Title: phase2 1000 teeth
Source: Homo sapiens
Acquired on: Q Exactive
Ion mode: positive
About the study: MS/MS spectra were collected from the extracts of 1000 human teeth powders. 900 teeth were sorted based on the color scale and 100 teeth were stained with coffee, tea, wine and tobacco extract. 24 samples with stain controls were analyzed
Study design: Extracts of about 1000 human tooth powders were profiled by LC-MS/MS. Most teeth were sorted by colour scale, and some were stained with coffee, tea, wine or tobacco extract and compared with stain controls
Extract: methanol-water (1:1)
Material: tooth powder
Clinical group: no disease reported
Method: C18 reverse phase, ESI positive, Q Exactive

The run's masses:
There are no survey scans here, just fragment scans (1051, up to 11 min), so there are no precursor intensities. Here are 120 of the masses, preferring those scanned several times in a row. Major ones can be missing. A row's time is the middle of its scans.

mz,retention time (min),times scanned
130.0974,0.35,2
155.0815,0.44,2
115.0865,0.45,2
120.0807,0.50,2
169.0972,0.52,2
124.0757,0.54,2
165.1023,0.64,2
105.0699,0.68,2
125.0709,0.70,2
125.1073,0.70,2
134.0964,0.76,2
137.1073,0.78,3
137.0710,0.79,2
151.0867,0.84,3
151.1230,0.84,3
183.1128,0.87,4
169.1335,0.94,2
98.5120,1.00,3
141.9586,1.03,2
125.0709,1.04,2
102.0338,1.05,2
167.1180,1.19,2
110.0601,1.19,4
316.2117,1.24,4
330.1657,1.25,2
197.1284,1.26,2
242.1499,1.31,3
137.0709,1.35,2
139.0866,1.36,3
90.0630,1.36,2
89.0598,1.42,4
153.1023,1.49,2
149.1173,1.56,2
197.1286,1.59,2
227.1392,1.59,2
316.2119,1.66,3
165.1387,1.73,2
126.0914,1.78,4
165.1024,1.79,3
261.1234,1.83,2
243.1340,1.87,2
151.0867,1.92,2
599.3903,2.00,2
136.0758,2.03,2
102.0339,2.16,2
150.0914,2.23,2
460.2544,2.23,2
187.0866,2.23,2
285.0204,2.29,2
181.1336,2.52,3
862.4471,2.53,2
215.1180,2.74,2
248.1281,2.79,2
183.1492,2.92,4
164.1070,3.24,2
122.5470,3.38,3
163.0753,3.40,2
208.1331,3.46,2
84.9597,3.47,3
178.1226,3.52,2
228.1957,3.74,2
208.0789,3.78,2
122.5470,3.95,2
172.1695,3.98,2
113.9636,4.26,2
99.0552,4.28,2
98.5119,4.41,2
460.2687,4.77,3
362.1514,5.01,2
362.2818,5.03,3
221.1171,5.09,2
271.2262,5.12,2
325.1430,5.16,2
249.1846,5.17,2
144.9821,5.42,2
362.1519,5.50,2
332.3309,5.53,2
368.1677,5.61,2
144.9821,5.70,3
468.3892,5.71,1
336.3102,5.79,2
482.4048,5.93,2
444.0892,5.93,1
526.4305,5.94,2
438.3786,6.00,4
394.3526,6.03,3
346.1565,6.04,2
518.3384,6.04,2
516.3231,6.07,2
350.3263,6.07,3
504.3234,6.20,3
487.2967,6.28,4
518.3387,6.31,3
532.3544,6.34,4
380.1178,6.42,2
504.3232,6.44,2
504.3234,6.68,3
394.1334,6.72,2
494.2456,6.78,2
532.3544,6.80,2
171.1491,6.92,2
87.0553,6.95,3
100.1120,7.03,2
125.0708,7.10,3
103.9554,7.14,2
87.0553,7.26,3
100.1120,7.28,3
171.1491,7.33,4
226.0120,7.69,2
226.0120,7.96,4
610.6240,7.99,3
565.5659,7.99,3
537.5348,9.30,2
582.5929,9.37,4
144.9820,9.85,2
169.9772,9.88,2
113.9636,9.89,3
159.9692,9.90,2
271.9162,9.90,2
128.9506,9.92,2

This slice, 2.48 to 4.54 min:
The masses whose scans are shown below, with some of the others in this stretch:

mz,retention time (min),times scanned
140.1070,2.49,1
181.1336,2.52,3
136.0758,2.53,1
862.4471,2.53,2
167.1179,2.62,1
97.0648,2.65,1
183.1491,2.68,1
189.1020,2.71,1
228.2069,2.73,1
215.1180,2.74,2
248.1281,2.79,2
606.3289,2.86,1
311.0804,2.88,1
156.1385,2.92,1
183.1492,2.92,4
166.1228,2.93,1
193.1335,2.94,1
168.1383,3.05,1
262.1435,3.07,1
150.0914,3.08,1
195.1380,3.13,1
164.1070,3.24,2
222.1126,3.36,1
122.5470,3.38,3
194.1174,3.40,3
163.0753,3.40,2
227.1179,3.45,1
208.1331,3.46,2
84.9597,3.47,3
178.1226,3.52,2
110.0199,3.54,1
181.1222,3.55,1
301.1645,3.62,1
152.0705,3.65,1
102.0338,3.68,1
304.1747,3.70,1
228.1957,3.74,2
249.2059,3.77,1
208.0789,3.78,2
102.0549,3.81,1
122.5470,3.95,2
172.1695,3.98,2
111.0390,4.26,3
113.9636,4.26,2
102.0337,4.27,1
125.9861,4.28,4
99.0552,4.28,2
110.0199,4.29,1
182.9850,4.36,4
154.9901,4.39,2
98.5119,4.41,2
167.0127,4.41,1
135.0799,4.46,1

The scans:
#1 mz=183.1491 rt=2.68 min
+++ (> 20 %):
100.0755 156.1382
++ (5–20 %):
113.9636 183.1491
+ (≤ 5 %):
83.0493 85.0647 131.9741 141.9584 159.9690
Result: Likely formula C10H18N2O ([M+H]+, ion C10H19N2O+).
Fragment ions: 85.0647 = C5H9O+; 100.0755 = C5H10NO+; 156.1382 = C9H18NO+; 183.1491 = C10H19N2O+ (precursor)

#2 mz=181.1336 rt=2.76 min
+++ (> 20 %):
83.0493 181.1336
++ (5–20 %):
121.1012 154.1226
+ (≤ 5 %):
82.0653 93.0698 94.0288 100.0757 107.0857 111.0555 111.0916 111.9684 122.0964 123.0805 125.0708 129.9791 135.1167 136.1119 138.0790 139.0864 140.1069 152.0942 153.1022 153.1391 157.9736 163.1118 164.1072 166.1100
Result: Likely formula C10H16N2O ([M+H]+, ion C10H17N2O+).
Fragment ions: 82.0653 = C5H8N+; 83.0493 = C5H7O+; 93.0698 = C7H9+; 94.0288 = C5H4NO+; 100.0757 = C5H10NO+; 107.0857 = C8H11+; 111.0555 = C5H7N2O+; 111.0916 = C6H11N2+; 121.1012 = C9H13+; 122.0964 = C8H12N+; 123.0805 = C8H11O+; 125.0708 = C6H9N2O+; 136.1119 = C9H14N+; 139.0864 = C7H11N2O+; 140.1069 = C8H14NO+; 153.1022 = C8H13N2O+; 153.1391 = C9H17N2+; 154.1226 = C9H16NO+; 164.1072 = C10H14NO+; 166.1100 = C9H14N2O+•; 181.1336 = C10H17N2O+ (precursor)

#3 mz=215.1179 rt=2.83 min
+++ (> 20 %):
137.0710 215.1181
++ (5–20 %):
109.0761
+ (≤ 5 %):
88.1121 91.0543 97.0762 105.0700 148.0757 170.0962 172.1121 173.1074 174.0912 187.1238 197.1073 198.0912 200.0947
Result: Likely formula C13H14N2O ([M+H]+, ion C13H15N2O+).
Fragment ions: 109.0761 = C6H9N2+; 137.0710 = C7H9N2O+; 170.0962 = C12H12N+; 215.1181 = C13H15N2O+ (precursor)
Ranked candidates for C13H14N2O [M+H]+: Butrepyrazinone, Cc1nc(Cc2ccccc2)c(=O)[nH]c1C: 0.36; 6-benzyl-3,5-dimethyl-1H-pyrazin-2-one, Cc1nc(C)c(=O)[nH]c1Cc1ccccc1: 0.04; not listed: 0.60

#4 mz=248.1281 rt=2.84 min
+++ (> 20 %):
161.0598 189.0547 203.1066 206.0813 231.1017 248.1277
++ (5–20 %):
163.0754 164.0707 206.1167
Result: Composition C14H18NO3+; not identified further.
Fragment ions: 161.0598 = C10H9O2+; 163.0754 = C10H11O2+; 164.0707 = C9H10NO2+; 189.0547 = C11H9O3+; 203.1066 = C13H15O2+; 206.0813 = C11H12NO3+; 206.1167 = C12H16NO2+; 231.1017 = C14H15O3+; 248.1277 = C14H18NO3+ (precursor)

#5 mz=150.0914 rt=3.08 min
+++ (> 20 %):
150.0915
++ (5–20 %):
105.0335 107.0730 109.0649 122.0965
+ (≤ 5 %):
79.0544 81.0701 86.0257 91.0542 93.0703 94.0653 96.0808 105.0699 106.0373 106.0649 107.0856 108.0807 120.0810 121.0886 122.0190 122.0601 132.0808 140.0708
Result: Composition C9H12NO+; not identified further. Class: Benzene and substituted derivatives.
Fragment ions: 79.0544 = C6H7+; 91.0542 = C7H7+; 94.0653 = C6H8N+; 96.0808 = C6H10N+; 105.0335 = C7H5O+; 105.0699 = C8H9+; 106.0649 = C7H8N+; 107.0730 = C7H9N+•; 107.0856 = C8H11+; 108.0807 = C7H10N+; 109.0649 = C7H9O+; 120.0810 = C8H10N+; 121.0886 = C8H11N+•; 122.0601 = C7H8NO+; 122.0965 = C8H12N+; 132.0808 = C9H10N+; 150.0915 = C9H12NO+ (precursor)

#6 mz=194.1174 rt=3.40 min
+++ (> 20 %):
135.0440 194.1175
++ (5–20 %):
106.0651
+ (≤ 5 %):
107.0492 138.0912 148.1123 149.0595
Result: Composition C11H16NO2+; not identified further.
Fragment ions: 106.0651 = C7H8N+; 107.0492 = C7H7O+; 135.0440 = C8H7O2+; 194.1175 = C11H16NO2+ (precursor)
Ranked candidates: isoproterenol, CC(C)NCC(O)c1ccc(O)c(O)c1 as [M+H-H2O]+: 0.14; 2-phenyl-2-(propan-2-ylamino)acetic acid, CC(C)NC(C(=O)O)c1ccccc1 as [M+H]+: 0.06; (4-carboxyphenyl)methyl-trimethylazanium, C[N+](C)(C)Cc1ccc(C(=O)O)cc1 as [M]+: 0.05; 2-phenyl-2-(propylamino)acetic acid, CCCNC(C(=O)O)c1ccccc1 as [M+H]+: 0.04; not listed: 0.71

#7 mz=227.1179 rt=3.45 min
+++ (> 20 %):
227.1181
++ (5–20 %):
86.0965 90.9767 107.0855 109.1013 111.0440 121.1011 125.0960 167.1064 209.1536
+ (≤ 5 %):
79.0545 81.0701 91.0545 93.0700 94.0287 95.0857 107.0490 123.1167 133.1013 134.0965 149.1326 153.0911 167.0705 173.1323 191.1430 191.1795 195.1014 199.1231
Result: Neutral losses: CO to 199.1231. By mass alone: 149.1326 C11H17+, 134.0965 C9H12N+, 133.1013 C10H13+, 125.0960 C8H13O+, 123.1167 C9H15+, 121.1011 C9H13+, 109.1013 C8H13+, 107.0855 C8H11+, 107.0490 C7H7O+, 95.0857 C7H11+, 94.0287 C5H4NO+, 93.0700 C7H9+, 91.0545 C7H7+, 86.0965 C5H12N+, 81.0701 C6H9+, 79.0545 C6H7+. Often a marker: 91.0545 (benzyl or tropylium), 86.0965 (leucine or isoleucine immonium); isomers are possible.

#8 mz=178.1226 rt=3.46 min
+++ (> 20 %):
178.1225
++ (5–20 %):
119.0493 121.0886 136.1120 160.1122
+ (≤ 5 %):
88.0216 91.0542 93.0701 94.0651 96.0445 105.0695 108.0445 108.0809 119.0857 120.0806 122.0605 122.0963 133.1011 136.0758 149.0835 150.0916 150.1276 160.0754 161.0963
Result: Likely formula C11H15NO ([M+H]+, ion C11H16NO+).
Fragment ions: 91.0542 = C7H7+; 93.0701 = C7H9+; 94.0651 = C6H8N+; 108.0809 = C7H10N+; 119.0493 = C8H7O+; 120.0806 = C8H10N+; 121.0886 = C8H11N+•; 122.0605 = C7H8NO+; 122.0963 = C8H12N+; 133.1011 = C10H13+; 136.0758 = C8H10NO+; 136.1120 = C9H14N+; 150.1276 = C10H16N+; 160.1122 = C11H14N+; 161.0963 = C11H13O+; 178.1225 = C11H16NO+ (precursor)

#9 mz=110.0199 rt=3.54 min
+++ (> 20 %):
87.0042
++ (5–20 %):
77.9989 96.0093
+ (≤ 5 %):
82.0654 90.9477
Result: Reads as inorganic or metal-containing ion.

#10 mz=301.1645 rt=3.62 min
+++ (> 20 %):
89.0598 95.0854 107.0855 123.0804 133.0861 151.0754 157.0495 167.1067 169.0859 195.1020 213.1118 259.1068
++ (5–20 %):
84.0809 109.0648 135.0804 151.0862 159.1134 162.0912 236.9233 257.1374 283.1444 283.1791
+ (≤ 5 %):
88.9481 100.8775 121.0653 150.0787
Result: Candidate ion formulas, none certain: C15H25O6+, score 0.72. If right, neutral C15H24O6, [M+H]+. If C15H25O6+: assigned product ions: 257.1374 C13H21O5+, 213.1118 C11H17O4+, 195.1020 C11H15O3+, 169.0859 C9H13O3+, 167.1067 C10H15O2+, 157.0495 C7H9O4+, 151.0754 C9H11O2+, 135.0804 C9H11O+, 133.0861 C6H13O3+, 123.0804 C8H11O+, 121.0653 C8H9O+, 109.0648 C7H9O+, 107.0855 C8H11+, 95.0854 C7H11+, 89.0598 C4H9O2+.

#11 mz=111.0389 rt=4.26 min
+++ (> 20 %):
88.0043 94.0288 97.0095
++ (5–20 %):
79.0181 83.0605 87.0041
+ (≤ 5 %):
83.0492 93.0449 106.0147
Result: Unknown.

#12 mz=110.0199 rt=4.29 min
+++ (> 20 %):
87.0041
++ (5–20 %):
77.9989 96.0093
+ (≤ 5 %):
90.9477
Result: Reads as inorganic or metal-containing ion. This scan alone may not settle the call.

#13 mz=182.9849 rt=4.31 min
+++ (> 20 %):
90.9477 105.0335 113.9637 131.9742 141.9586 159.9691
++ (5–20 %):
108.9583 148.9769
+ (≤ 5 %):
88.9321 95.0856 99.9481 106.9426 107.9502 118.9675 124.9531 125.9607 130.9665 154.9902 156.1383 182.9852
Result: Reads as inorganic or metal-containing ion.

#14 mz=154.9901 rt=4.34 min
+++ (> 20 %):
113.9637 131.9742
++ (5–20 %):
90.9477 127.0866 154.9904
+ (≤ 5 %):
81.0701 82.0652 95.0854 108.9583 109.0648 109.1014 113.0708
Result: Reads as inorganic or metal-containing ion.

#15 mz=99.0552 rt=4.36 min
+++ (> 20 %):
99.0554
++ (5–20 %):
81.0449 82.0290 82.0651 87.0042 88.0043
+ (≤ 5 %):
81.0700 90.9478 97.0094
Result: Likely formula C4H6N2O ([M+H]+, ion C4H7N2O+).

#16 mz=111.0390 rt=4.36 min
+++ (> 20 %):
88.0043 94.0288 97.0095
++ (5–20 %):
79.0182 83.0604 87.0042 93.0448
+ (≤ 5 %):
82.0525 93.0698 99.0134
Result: Unassigned.

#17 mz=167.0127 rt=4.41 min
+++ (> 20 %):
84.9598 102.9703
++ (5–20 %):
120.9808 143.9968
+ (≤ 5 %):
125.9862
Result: Reads as inorganic or metal-containing ion.

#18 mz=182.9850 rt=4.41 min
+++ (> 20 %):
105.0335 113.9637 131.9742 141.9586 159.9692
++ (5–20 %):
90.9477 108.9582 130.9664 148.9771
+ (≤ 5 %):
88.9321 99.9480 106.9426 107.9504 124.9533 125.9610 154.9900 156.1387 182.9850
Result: Reads as inorganic or metal-containing ion.

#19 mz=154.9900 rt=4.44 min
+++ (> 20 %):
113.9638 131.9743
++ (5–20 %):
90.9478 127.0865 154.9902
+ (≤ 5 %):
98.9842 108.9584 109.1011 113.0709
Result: Reads as inorganic or metal-containing ion.

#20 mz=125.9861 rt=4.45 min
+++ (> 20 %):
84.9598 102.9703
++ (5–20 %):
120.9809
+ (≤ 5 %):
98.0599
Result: Probably not a sample metabolite as such: calcium adduct ion, CaC3H4NO2+.

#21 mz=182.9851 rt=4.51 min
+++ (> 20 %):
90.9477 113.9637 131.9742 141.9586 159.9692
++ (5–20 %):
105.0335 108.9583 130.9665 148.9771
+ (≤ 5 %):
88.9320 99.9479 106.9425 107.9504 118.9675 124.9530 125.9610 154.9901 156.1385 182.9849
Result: Reads as inorganic or metal-containing ion.

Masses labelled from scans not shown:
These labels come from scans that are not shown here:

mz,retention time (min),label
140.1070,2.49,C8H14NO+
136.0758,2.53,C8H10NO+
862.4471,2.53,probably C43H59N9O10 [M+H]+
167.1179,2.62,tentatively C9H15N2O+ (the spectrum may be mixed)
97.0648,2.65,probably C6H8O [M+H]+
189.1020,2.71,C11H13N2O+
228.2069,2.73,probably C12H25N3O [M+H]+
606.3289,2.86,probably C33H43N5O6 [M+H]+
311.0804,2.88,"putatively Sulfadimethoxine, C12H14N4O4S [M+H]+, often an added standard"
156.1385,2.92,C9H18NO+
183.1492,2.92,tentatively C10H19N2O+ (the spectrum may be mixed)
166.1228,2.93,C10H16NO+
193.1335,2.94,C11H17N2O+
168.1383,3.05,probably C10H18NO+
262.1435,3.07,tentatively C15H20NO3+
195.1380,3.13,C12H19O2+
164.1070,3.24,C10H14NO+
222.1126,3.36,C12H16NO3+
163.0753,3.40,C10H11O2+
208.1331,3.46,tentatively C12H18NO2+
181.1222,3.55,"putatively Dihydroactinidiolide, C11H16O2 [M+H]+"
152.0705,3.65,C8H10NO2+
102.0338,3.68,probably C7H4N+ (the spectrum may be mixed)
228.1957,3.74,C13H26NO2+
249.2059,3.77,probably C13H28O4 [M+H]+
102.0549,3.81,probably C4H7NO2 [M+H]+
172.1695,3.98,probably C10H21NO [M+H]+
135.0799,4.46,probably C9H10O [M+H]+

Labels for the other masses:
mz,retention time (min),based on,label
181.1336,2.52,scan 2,probably C10H16N2O [M+H]+
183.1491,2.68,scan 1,probably C10H18N2O [M+H]+
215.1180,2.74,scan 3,probably C13H14N2O [M+H]+
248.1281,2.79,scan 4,C14H18NO3+
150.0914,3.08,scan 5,C9H12NO+
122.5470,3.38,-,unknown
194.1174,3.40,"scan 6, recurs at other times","C11H16NO2+ (perhaps background, or a peak's tail)"
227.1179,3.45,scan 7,unknown
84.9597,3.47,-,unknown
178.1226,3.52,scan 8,probably C11H15NO [M+H]+
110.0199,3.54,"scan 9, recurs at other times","probably an inorganic or metal-containing ion (perhaps background, or a peak's tail)"
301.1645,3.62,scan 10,unknown
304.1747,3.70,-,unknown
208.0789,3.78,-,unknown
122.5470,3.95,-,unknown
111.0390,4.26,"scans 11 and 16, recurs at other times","unknown (perhaps background, or a peak's tail)"
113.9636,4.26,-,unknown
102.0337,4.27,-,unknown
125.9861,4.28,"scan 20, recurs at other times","probably a calcium adduct ion (perhaps background, or a peak's tail)"
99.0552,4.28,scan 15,probably C4H6N2O [M+H]+
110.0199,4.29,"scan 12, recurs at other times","probably an inorganic or metal-containing ion (perhaps background, or a peak's tail)"
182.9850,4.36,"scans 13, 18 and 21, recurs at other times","probably an inorganic or metal-containing ion (perhaps background, or a peak's tail)"
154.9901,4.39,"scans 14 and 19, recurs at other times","probably an inorganic or metal-containing ion (perhaps background, or a peak's tail)"
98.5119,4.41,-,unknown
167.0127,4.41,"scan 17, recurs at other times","probably an inorganic or metal-containing ion (perhaps background, or a peak's tail)"